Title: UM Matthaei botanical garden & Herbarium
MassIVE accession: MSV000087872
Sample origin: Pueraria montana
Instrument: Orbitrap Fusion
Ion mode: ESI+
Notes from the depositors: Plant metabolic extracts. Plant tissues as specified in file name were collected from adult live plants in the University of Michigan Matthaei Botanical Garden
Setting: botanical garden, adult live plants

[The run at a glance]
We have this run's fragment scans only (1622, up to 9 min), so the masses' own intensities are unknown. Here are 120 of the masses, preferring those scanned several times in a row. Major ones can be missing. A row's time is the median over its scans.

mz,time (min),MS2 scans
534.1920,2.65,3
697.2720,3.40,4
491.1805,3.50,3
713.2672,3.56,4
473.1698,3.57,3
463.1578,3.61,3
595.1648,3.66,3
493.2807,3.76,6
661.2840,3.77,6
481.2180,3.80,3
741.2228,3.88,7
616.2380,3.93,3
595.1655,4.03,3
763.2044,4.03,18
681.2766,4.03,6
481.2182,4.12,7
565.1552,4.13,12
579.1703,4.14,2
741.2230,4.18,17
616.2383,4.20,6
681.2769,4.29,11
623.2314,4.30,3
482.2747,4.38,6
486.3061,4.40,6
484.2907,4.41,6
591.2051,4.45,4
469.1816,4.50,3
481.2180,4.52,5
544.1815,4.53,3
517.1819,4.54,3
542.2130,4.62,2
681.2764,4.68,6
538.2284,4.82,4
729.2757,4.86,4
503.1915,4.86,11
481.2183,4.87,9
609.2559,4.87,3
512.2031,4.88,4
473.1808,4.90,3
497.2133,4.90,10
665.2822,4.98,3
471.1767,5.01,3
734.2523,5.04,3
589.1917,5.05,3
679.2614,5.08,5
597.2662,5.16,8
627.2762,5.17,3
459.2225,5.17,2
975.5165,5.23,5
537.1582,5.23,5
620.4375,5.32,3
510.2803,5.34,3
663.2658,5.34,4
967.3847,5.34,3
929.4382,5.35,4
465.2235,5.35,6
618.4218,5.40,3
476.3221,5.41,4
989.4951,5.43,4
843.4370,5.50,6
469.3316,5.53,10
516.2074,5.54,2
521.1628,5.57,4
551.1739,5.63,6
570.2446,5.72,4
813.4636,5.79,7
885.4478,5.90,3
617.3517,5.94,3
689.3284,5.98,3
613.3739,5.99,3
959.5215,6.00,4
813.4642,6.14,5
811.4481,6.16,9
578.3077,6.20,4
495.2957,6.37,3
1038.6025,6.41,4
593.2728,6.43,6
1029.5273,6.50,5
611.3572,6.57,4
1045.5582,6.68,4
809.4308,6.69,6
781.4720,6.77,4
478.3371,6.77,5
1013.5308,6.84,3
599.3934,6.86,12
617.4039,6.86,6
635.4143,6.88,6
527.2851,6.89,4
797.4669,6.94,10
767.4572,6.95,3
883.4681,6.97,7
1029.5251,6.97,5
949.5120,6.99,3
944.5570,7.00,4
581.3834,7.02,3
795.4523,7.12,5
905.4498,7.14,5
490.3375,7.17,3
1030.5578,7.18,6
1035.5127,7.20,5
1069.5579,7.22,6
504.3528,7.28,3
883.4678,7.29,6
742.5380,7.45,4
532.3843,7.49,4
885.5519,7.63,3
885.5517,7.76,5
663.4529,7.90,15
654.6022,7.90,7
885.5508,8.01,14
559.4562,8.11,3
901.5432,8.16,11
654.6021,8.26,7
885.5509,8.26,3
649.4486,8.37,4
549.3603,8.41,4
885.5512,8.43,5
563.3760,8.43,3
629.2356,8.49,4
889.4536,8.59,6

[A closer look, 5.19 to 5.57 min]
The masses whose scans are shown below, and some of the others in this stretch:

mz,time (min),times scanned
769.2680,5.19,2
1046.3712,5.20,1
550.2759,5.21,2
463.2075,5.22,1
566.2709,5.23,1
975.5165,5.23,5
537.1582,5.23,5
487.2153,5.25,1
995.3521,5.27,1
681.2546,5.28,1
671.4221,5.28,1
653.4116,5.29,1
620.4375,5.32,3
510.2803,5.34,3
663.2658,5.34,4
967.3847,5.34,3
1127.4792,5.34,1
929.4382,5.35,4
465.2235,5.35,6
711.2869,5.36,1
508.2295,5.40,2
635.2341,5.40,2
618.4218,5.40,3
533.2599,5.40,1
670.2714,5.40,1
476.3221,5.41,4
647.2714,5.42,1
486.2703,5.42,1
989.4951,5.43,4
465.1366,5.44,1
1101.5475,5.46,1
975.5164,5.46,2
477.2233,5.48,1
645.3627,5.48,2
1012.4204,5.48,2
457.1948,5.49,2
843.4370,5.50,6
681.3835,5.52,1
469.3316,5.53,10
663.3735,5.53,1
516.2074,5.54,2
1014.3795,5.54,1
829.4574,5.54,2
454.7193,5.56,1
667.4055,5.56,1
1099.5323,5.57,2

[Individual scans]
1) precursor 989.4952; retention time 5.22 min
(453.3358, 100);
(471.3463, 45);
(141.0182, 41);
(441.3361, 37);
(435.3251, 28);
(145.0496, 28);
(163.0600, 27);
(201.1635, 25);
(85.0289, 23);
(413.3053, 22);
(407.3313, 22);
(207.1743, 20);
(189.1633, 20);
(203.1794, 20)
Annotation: Tentatively CC1(C)CCC2(C(=O)OC3OC(CO)C(O)C(O)C3O)CCC3(C)C(=CCC4C5(C)CC(O)C(OC6OC(CO)C(O)C(OC7OC(C(=O)O)C(O)C(O)C7O)C6O)C(C)(CO)C5CCC43C)C2C1 or a related isomer (C48H76O21, [M+H]+).
Peak formulas, by exact mass: 471.3463 C30H47O4+ | 453.3358 C30H45O3+ | 441.3361 C29H45O3+ | 435.3251 C30H43O2+ | 413.3053 C27H41O3+ | 407.3313 C29H43O+ | 207.1743 C14H23O+ | 203.1794 C15H23+ | 201.1635 C15H21+ | 189.1633 C14H21+ | 163.0600 C6H11O5+ | 145.0496 C6H9O4+ | 141.0182 C6H5O4+ | 85.0289 C4H5O2+

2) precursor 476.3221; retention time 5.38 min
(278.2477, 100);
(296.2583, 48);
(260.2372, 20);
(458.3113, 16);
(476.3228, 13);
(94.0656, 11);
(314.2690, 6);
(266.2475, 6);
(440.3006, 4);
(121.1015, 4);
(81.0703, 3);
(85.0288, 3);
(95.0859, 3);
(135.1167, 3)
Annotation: Likely formula C24H45NO8 ([M+H]+, ion C24H46NO8+).
Peak formulas, by exact mass: 476.3228 precursor | 458.3113 C24H44NO7+ (loss of H2O) | 314.2690 C18H36NO3+ | 296.2583 C18H34NO2+ | 278.2477 C18H32NO+ | 266.2475 C17H32NO+ | 260.2372 C18H30N+ | 94.0656 C6H8N+

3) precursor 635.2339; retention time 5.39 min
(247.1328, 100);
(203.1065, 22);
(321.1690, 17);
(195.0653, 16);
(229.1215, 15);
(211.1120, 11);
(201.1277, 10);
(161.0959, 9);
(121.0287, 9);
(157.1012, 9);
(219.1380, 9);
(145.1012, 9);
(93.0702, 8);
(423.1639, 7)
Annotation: Ion formula probably C31H39O14+.
Peak formulas, by exact mass: 423.1639 C21H27O9+ | 321.1690 C18H25O5+ | 247.1328 C15H19O3+ | 229.1215 C15H17O2+ | 219.1380 C14H19O2+ | 211.1120 C15H15O+ | 203.1065 C13H15O2+ | 201.1277 C14H17O+ | 195.0653 C10H11O4+ | 161.0959 C11H13O+ | 157.1012 C12H13+ | 145.1012 C11H13+ | 121.0287 C7H5O2+ | 93.0702 C7H9+

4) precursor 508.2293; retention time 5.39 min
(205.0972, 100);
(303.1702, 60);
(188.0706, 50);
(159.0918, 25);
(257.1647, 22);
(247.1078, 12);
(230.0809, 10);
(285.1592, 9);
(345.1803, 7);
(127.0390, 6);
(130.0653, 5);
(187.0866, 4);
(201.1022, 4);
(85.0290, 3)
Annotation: By mass alone: 159.0918 C10H11N2+, 130.0653 C9H8N+, 127.0390 C6H7O3+. Possible markers: 159.0918 (tryptophan immonium). Tentative formulas, best first: C24H34N3O9+, score 0.24. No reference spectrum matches.

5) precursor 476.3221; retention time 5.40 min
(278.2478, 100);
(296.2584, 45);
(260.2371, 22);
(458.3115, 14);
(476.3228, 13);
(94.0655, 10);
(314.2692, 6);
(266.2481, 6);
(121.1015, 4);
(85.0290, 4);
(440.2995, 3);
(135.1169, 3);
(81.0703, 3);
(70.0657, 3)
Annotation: Likely formula C24H45NO8 ([M+H]+, ion C24H46NO8+).
Peak formulas, by exact mass: 476.3228 precursor | 458.3115 C24H44NO7+ (loss of H2O) | 314.2692 C18H36NO3+ | 296.2584 C18H34NO2+ | 278.2478 C18H32NO+ | 266.2481 C17H32NO+ | 260.2371 C18H30N+ | 121.1015 C9H13+ | 94.0655 C6H8N+

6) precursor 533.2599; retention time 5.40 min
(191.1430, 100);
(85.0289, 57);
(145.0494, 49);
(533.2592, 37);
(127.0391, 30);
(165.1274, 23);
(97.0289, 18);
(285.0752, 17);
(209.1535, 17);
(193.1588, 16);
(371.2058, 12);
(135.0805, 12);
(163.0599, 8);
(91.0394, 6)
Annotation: The ion is C25H41O12+.
Peak formulas, by exact mass: 533.2592 precursor | 371.2058 C19H31O7+ | 285.0752 C16H13O5+ | 209.1535 C13H21O2+ | 193.1588 C13H21O+ | 191.1430 C13H19O+ | 165.1274 C11H17O+ | 163.0599 C6H11O5+ | 145.0494 C6H9O4+ | 135.0805 C9H11O+ | 127.0391 C6H7O3+ | 97.0289 C5H5O2+ | 91.0394 C3H7O3+ | 85.0289 C4H5O2+

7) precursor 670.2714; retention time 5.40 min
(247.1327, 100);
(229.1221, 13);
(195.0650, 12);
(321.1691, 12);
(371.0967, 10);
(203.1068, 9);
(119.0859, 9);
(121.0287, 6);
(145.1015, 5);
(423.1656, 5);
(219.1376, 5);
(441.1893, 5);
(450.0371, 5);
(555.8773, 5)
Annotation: Ion formula probably C31H44NO15+.
Peak formulas, by exact mass: 441.1893 C25H29O7+ | 423.1656 C21H27O9+ | 371.0967 C16H19O10+ | 321.1691 C18H25O5+ | 247.1327 C15H19O3+ | 229.1221 C15H17O2+ | 219.1376 C14H19O2+ | 203.1068 C13H15O2+ | 195.0650 C10H11O4+ | 145.1015 C11H13+ | 121.0287 C7H5O2+ | 119.0859 C9H11+

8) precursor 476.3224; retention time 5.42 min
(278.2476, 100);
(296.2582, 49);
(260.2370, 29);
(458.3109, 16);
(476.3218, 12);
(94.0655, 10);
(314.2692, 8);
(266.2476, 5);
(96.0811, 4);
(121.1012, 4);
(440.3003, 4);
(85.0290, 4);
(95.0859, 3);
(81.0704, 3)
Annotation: Likely formula C24H45NO8 ([M+H]+, ion C24H46NO8+).
Peak formulas, by exact mass: 476.3218 precursor | 458.3109 C24H44NO7+ (loss of H2O) | 314.2692 C18H36NO3+ | 296.2582 C18H34NO2+ | 278.2476 C18H32NO+ | 266.2476 C17H32NO+ | 260.2370 C18H30N+ | 121.1012 C9H13+ | 96.0811 C6H10N+ | 94.0655 C6H8N+

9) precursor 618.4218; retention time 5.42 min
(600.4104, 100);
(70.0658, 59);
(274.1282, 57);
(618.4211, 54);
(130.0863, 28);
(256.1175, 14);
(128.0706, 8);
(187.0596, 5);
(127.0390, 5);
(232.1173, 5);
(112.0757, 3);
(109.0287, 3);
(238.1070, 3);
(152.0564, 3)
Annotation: Mass differences fit H2O to 600.4104. Tentative formulas, best first: C32H60NO10+, score 0.81. The first would be C32H59NO10 as [M+H]+. Assuming C32H60NO10+: peaks explained: 600.4104 C32H58NO9+, 274.1282 C12H20NO6+, 256.1175 C12H18NO5+, 232.1173 C10H18NO5+, 187.0596 C8H11O5+, 130.0863 C6H12NO2+, 128.0706 C6H10NO2+, 127.0390 C6H7O3+, 70.0658 C4H8N+. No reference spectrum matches.

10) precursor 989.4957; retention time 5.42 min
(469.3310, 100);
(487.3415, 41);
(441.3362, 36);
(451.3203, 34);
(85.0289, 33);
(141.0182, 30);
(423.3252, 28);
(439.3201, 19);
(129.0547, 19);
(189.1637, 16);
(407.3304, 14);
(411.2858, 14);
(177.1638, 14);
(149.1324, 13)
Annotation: Likely formula C48H76O21 ([M+H]+, ion C48H77O21+).
Peak formulas, by exact mass: 487.3415 C30H47O5+ | 469.3310 C30H45O4+ | 451.3203 C30H43O3+ | 441.3362 C29H45O3+ | 439.3201 C29H43O3+ | 423.3252 C29H43O2+ | 407.3304 C29H43O+ | 189.1637 C14H21+ | 177.1638 C13H21+ | 149.1324 C11H17+ | 141.0182 C6H5O4+ | 129.0547 C6H9O3+ | 85.0289 C4H5O2+

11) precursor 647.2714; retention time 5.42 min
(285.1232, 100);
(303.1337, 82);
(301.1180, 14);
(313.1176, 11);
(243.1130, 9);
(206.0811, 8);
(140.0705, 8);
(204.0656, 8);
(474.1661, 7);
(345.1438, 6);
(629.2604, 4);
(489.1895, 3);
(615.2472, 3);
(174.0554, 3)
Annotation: By mass alone: 140.0705 C7H10NO2+. Tentative formulas, best first: C34H39N4O9+, score 0.16. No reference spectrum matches.

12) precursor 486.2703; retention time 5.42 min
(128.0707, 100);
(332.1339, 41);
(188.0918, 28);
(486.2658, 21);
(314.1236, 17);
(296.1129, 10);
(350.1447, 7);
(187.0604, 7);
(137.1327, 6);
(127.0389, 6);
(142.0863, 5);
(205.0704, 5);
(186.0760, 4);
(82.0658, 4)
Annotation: Tentative formulas, best first: C24H40NO9+, score 0.89. Assuming C24H40NO9+: peaks explained: 350.1447 C14H24NO9+, 332.1339 C14H22NO8+, 314.1236 C14H20NO7+, 296.1129 C14H18NO6+, 205.0704 C8H13O6+, 188.0918 C8H14NO4+, 187.0604 C8H11O5+, 186.0760 C8H12NO4+, 137.1327 C10H17+, 127.0389 C6H7O3+. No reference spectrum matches.

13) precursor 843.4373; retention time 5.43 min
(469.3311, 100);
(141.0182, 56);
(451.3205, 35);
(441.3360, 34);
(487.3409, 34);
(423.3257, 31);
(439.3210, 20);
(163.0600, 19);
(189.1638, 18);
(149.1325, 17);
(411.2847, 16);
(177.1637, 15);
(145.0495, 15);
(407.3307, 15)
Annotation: Likely formula C42H66O17 ([M+H]+, ion C42H67O17+).
Peak formulas, by exact mass: 487.3409 C30H47O5+ | 469.3311 C30H45O4+ | 451.3205 C30H43O3+ | 441.3360 C29H45O3+ | 439.3210 C29H43O3+ | 423.3257 C29H43O2+ | 407.3307 C29H43O+ | 189.1638 C14H21+ | 177.1637 C13H21+ | 163.0600 C6H11O5+ | 149.1325 C11H17+ | 145.0495 C6H9O4+ | 141.0182 C6H5O4+

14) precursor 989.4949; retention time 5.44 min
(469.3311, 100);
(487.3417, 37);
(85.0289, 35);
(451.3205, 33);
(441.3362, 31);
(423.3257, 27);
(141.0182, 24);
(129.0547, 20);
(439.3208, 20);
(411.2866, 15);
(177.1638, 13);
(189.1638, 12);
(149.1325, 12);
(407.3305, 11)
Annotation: Likely formula C48H76O21 ([M+H]+, ion C48H77O21+).
Peak formulas, by exact mass: 487.3417 C30H47O5+ | 469.3311 C30H45O4+ | 451.3205 C30H43O3+ | 441.3362 C29H45O3+ | 439.3208 C29H43O3+ | 423.3257 C29H43O2+ | 407.3305 C29H43O+ | 189.1638 C14H21+ | 177.1638 C13H21+ | 149.1325 C11H17+ | 141.0182 C6H5O4+ | 129.0547 C6H9O3+ | 85.0289 C4H5O2+

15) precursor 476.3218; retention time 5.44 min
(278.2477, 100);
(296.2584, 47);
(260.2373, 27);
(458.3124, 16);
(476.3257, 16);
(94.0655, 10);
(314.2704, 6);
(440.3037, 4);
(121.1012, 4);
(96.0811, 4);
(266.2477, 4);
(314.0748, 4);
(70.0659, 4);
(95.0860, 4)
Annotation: Likely formula C24H45NO8 ([M+H]+, ion C24H46NO8+).
Peak formulas, by exact mass: 476.3257 precursor | 458.3124 C24H44NO7+ (loss of H2O) | 314.2704 C18H36NO3+ | 296.2584 C18H34NO2+ | 278.2477 C18H32NO+ | 260.2373 C18H30N+ | 121.1012 C9H13+ | 96.0811 C6H10N+ | 94.0655 C6H8N+

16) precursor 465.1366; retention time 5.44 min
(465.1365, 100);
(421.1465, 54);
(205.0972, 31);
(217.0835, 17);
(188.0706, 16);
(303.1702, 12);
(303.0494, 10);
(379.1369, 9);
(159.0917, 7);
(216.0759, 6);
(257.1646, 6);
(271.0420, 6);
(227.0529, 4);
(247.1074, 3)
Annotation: Ion formula probably C22H25O11+. A better scan would help confirm this.

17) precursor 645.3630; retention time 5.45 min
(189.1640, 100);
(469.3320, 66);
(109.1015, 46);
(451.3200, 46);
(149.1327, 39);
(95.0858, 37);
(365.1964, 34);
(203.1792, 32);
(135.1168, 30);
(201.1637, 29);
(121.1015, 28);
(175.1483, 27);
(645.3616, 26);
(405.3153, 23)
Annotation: The ion is C36H53O10+.
Peak formulas, by exact mass: 645.3616 precursor | 469.3320 C30H45O4+ | 451.3200 C30H43O3+ | 405.3153 C29H41O+ | 365.1964 C20H29O6+ | 203.1792 C15H23+ | 201.1637 C15H21+ | 189.1640 C14H21+ | 175.1483 C13H19+ | 149.1327 C11H17+ | 135.1168 C10H15+ | 121.1015 C9H13+ | 109.1015 C8H13+ | 95.0858 C7H11+

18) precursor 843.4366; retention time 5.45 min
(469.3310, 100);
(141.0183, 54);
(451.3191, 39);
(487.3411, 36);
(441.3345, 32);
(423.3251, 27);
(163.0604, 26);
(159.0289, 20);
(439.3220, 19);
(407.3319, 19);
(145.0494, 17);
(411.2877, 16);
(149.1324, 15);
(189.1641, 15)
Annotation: Likely formula C42H66O17 ([M+H]+, ion C42H67O17+).
Peak formulas, by exact mass: 487.3411 C30H47O5+ | 469.3310 C30H45O4+ | 451.3191 C30H43O3+ | 441.3345 C29H45O3+ | 439.3220 C29H43O3+ | 423.3251 C29H43O2+ | 411.2877 C27H39O3+ | 407.3319 C29H43O+ | 189.1641 C14H21+ | 163.0604 C6H11O5+ | 159.0289 C6H7O5+ | 149.1324 C11H17+ | 145.0494 C6H9O4+ | 141.0183 C6H5O4+

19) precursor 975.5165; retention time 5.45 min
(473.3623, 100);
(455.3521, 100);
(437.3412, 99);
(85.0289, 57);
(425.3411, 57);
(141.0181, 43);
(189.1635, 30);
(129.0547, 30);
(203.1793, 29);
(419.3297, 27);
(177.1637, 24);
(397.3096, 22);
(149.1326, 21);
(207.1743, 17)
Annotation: Tentatively CC1OC(OC2C(OC3C(OC4CCC5(C)C(CCC6(C)C5CC=C5C7CC(C)(CO)C(O)C(O)C7(C)CCC56C)C4(C)CO)OC(C(=O)O)C(O)C3O)OC(CO)C(O)C2O)C(O)C(O)C1O or a related isomer (C48H78O20, [M+H]+). Likely class: Prenol lipids.
Peak formulas, by exact mass: 473.3623 C30H49O4+ | 455.3521 C30H47O3+ | 437.3412 C30H45O2+ | 425.3411 C29H45O2+ | 419.3297 C30H43O+ | 397.3096 C27H41O2+ | 207.1743 C14H23O+ | 203.1793 C15H23+ | 189.1635 C14H21+ | 177.1637 C13H21+ | 149.1326 C11H17+ | 141.0181 C6H5O4+ | 129.0547 C6H9O3+ | 85.0289 C4H5O2+

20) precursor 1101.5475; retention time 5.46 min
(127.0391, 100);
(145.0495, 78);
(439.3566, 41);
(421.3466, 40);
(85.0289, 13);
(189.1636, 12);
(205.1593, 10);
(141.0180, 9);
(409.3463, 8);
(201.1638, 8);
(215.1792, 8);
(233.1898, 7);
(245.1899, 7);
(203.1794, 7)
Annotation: Tentatively CC1(C)CCC2(C(=O)OC3OC(CO)C(O)C(O)C3O)CCC3(C)C(=CCC4C5(C)CCC(OC6OC(C(=O)O)C(O)C(O)C6OC6OC(CO)C(OC7OC(CO)C(O)C(O)C7O)C(O)C6O)C(C)(C)C5CCC43C)C2C1 or a related isomer (C54H86O24, [M+H-H2O]+).
Peak formulas, by exact mass: 439.3566 C30H47O2+ | 421.3466 C30H45O+ | 409.3463 C29H45O+ | 245.1899 C17H25O+ | 233.1898 C16H25O+ | 215.1792 C16H23+ | 205.1593 C14H21O+ | 203.1794 C15H23+ | 201.1638 C15H21+ | 189.1636 C14H21+ | 145.0495 C6H9O4+ | 141.0180 C6H5O4+ | 127.0391 C6H7O3+ | 85.0289 C4H5O2+

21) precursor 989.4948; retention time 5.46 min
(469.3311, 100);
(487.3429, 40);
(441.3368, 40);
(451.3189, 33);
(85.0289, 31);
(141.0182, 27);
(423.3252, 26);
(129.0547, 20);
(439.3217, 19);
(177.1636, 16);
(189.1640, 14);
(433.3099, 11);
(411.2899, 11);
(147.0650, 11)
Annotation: The ion is C48H77O21+.
Peak formulas, by exact mass: 487.3429 C30H47O5+ | 469.3311 C30H45O4+ | 451.3189 C30H43O3+ | 441.3368 C29H45O3+ | 439.3217 C29H43O3+ | 433.3099 C30H41O2+ | 423.3252 C29H43O2+ | 411.2899 C27H39O3+ | 189.1640 C14H21+ | 177.1636 C13H21+ | 147.0650 C6H11O4+ | 141.0182 C6H5O4+ | 129.0547 C6H9O3+ | 85.0289 C4H5O2+

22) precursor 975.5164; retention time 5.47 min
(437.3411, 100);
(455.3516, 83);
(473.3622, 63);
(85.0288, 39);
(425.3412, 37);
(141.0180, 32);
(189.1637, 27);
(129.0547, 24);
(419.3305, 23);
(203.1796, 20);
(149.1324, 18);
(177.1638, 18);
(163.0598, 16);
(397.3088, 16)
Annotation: Tentatively CC1OC(OC2C(OC3C(OC4CCC5(C)C(CCC6(C)C5CC=C5C7CC(C)(CO)C(O)C(O)C7(C)CCC56C)C4(C)CO)OC(C(=O)O)C(O)C3O)OC(CO)C(O)C2O)C(O)C(O)C1O or a related isomer (C48H78O20, [M+H]+).
Peak formulas, by exact mass: 473.3622 C30H49O4+ | 455.3516 C30H47O3+ | 437.3411 C30H45O2+ | 425.3412 C29H45O2+ | 419.3305 C30H43O+ | 397.3088 C27H41O2+ | 203.1796 C15H23+ | 189.1637 C14H21+ | 177.1638 C13H21+ | 163.0598 C6H11O5+ | 149.1324 C11H17+ | 141.0180 C6H5O4+ | 129.0547 C6H9O3+ | 85.0288 C4H5O2+

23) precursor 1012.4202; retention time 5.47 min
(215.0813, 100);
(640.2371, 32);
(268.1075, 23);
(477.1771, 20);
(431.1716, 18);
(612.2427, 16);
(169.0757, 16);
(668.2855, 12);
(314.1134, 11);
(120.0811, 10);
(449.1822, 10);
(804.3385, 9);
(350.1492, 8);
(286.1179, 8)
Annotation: By mass alone: 120.0811 C8H10N+. Formula: undetermined. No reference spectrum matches.

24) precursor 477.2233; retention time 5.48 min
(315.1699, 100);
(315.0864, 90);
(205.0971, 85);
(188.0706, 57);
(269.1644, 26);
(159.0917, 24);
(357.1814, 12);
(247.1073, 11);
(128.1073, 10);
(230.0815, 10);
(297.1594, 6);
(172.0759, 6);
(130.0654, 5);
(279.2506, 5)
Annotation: Likely formula C24H32N2O8 ([M+H]+, ion C24H33N2O8+).
Peak formulas, by exact mass: 357.1814 C20H25N2O4+ | 315.1699 C18H23N2O3+ | 315.0864 C17H15O6+ | 297.1594 C18H21N2O2+ | 269.1644 C17H21N2O+ | 247.1073 C13H15N2O3+ | 230.0815 C13H12NO3+ | 205.0971 C11H13N2O2+ | 188.0706 C11H10NO2+ | 172.0759 C11H10NO+ | 159.0917 C10H11N2+ | 130.0654 C9H8N+ | 128.1073 C7H14NO+

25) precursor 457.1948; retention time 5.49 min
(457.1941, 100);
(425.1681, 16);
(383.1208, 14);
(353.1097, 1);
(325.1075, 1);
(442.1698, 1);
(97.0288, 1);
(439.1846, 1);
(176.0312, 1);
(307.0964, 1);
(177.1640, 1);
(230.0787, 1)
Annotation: Mass differences fit CH4O to 425.1681. Tentative formulas, best first: C22H30N2NaO7+, score 0.68. The first would be C22H30N2O7 as [M+Na]+. Assuming C22H30N2NaO7+: assigned ions: 439.1846 C22H28N2NaO6+, 425.1681 C21H26N2NaO6+, 383.1208 C18H20N2NaO6+, 353.1097 C17H18N2NaO5+, 325.1075 C19H17O5+, 307.0964 C19H15O4+, 176.0312 C7H7NNaO3+, 97.0288 C5H5O2+. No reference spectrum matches.

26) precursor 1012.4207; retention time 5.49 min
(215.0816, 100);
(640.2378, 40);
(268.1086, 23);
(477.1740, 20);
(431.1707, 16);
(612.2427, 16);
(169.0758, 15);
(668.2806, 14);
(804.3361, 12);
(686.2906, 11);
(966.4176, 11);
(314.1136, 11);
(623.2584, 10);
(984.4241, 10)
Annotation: Mass differences fit CO to 984.4241, CH2O2 to 966.4176. Formula: undetermined. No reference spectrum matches.

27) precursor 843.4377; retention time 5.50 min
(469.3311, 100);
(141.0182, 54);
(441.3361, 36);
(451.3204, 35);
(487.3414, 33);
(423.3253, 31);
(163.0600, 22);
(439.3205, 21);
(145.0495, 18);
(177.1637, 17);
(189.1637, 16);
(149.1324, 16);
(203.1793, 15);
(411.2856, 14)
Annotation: Likely formula C42H66O17 ([M+H]+, ion C42H67O17+).
Peak formulas, by exact mass: 487.3414 C30H47O5+ | 469.3311 C30H45O4+ | 451.3204 C30H43O3+ | 441.3361 C29H45O3+ | 439.3205 C29H43O3+ | 423.3253 C29H43O2+ | 203.1793 C15H23+ | 189.1637 C14H21+ | 177.1637 C13H21+ | 163.0600 C6H11O5+ | 149.1324 C11H17+ | 145.0495 C6H9O4+ | 141.0182 C6H5O4+

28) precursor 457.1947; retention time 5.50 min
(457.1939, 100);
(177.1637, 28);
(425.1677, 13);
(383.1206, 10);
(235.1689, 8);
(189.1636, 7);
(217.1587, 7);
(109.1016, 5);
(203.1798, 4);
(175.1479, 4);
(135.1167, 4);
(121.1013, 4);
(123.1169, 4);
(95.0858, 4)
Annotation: Mass differences fit CH4O to 425.1677. By mass alone: 135.1167 C10H15+, 123.1169 C9H15+, 121.1013 C9H13+, 109.1016 C8H13+, 95.0858 C7H11+. Tentative formulas, best first: C28H29N2O2S+, score 0.11. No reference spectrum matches.

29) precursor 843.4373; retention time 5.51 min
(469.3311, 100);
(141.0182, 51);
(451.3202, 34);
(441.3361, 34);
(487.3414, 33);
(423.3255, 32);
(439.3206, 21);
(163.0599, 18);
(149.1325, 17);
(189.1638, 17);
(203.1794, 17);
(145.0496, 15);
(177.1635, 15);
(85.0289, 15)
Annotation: Likely formula C42H66O17 ([M+H]+, ion C42H67O17+).
Peak formulas, by exact mass: 487.3414 C30H47O5+ | 469.3311 C30H45O4+ | 451.3202 C30H43O3+ | 441.3361 C29H45O3+ | 439.3206 C29H43O3+ | 423.3255 C29H43O2+ | 203.1794 C15H23+ | 189.1638 C14H21+ | 177.1635 C13H21+ | 163.0599 C6H11O5+ | 149.1325 C11H17+ | 145.0496 C6H9O4+ | 141.0182 C6H5O4+ | 85.0289 C4H5O2+

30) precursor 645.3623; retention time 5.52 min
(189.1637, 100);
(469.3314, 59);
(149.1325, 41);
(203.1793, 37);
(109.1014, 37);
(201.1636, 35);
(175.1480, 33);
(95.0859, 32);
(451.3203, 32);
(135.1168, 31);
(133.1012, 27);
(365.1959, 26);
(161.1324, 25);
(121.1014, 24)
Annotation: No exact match. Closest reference: 3-O-Galloylarjungenin, CC1(C)CCC2(C(=O)O)CCC3(C)C(=CCC4C5(C)CC(O)C(OC(=O)c6cc(O)c(O)c(O)c6)C(C)(CO)C5CCC43C)C2C1O ([M+H]+ 657.3633), shifted by -12.0000 (-C). So [M+H]+ of C36H52O10. The formula is firmer than the structure.
Peak formulas, by exact mass: 469.3314 C30H45O4+ | 451.3203 C30H43O3+ | 203.1793 C15H23+ | 201.1636 C15H21+ | 189.1637 C14H21+ | 175.1480 C13H19+ | 161.1324 C12H17+ | 149.1325 C11H17+ | 135.1168 C10H15+ | 133.1012 C10H13+ | 121.1014 C9H13+ | 109.1014 C8H13+ | 95.0859 C7H11+

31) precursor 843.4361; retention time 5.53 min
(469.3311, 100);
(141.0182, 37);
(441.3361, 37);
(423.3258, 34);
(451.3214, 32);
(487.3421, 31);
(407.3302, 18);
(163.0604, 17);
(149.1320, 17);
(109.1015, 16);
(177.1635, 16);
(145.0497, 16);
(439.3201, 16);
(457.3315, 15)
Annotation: Likely formula C42H66O17 ([M+H]+, ion C42H67O17+).
Peak formulas, by exact mass: 487.3421 C30H47O5+ | 469.3311 C30H45O4+ | 457.3315 C29H45O4+ | 451.3214 C30H43O3+ | 441.3361 C29H45O3+ | 439.3201 C29H43O3+ | 423.3258 C29H43O2+ | 407.3302 C29H43O+ | 177.1635 C13H21+ | 163.0604 C6H11O5+ | 149.1320 C11H17+ | 145.0497 C6H9O4+ | 141.0182 C6H5O4+ | 109.1015 C8H13+

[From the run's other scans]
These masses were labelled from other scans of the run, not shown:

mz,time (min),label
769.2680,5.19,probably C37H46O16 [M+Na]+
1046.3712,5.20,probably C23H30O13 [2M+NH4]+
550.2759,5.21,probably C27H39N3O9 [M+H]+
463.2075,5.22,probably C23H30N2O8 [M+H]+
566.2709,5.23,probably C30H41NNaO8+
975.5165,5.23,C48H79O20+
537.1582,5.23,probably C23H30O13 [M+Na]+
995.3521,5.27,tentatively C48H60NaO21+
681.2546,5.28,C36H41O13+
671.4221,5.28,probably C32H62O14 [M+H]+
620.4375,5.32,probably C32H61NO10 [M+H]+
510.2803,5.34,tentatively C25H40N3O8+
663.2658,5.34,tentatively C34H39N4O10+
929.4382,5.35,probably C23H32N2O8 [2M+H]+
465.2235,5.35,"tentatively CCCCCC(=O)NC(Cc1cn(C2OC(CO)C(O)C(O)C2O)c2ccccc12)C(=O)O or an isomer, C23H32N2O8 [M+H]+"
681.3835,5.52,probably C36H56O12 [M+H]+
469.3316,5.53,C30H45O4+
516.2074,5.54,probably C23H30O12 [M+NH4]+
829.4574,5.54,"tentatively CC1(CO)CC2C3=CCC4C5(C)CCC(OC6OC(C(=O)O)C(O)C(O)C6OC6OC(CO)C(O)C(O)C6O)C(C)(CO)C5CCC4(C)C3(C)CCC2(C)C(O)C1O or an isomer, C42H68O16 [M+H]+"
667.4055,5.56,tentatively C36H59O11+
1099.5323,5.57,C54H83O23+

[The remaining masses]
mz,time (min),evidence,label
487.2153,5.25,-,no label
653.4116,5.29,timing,probably [M+H-H2O]+ of the molecule that gives 671.4221 (C32H62O14)
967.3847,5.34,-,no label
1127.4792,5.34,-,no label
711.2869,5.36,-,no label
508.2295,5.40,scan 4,no label
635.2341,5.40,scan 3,tentatively C31H39O14+
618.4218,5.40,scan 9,no label
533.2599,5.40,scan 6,C25H41O12+
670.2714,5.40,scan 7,tentatively C31H44NO15+
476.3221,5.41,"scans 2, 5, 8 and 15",probably C24H45NO8 [M+H]+
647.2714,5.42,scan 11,no label
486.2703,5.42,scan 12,no label
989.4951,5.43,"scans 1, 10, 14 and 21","tentatively CC1(C)CCC2(C(=O)OC3OC(CO)C(O)C(O)C3O)CCC3(C)C(=CCC4C5(C)CC(O)C(OC6OC(CO)C(O)C(OC7OC(C(=O)O)C(O)C(O)C7O)C6O)C(C)(CO)C5CCC43C)C2C1 or an isomer, C48H76O21 [M+H]+"
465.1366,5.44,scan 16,tentatively C22H25O11+
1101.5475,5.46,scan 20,"tentatively CC1(C)CCC2(C(=O)OC3OC(CO)C(O)C(O)C3O)CCC3(C)C(=CCC4C5(C)CCC(OC6OC(C(=O)O)C(O)C(O)C6OC6OC(CO)C(OC7OC(CO)C(O)C(O)C7O)C(O)C6O)C(C)(C)C5CCC43C)C2C1 or an isomer, C54H86O24 [M+H-H2O]+"
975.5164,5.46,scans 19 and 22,"tentatively CC1OC(OC2C(OC3C(OC4CCC5(C)C(CCC6(C)C5CC=C5C7CC(C)(CO)C(O)C(O)C7(C)CCC56C)C4(C)CO)OC(C(=O)O)C(O)C3O)OC(CO)C(O)C2O)C(O)C(O)C1O or an isomer, C48H78O20 [M+H]+"
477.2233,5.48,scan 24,probably C24H32N2O8 [M+H]+
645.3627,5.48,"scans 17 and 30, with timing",probably [M+H-2H2O]+ of the molecule that gives 681.3835 (C36H56O12)
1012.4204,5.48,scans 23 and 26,no label
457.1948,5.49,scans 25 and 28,no label
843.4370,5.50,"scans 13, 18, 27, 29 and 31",probably C42H66O17 [M+H]+
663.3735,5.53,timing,probably [M+H-H2O]+ of the molecule that gives 681.3835 (C36H56O12)
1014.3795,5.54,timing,probably [2M+NH4]+ of the molecule that gives 516.2074 (C23H30O12)
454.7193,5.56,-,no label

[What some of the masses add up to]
- At 5.28 min, 2 masses probably come from one molecule, C32H62O14: 671.4221 [M+H]+ and 653.4116 [M+H-H2O]+.
- At 5.52 min, 3 masses probably come from one molecule, C36H56O12: 681.3835 [M+H]+, 663.3735 [M+H-H2O]+ and 645.3627 [M+H-2H2O]+.
- At 5.54 min, 2 masses probably come from one molecule, C23H30O12: 516.2074 [M+NH4]+ and 1014.3795 [2M+NH4]+.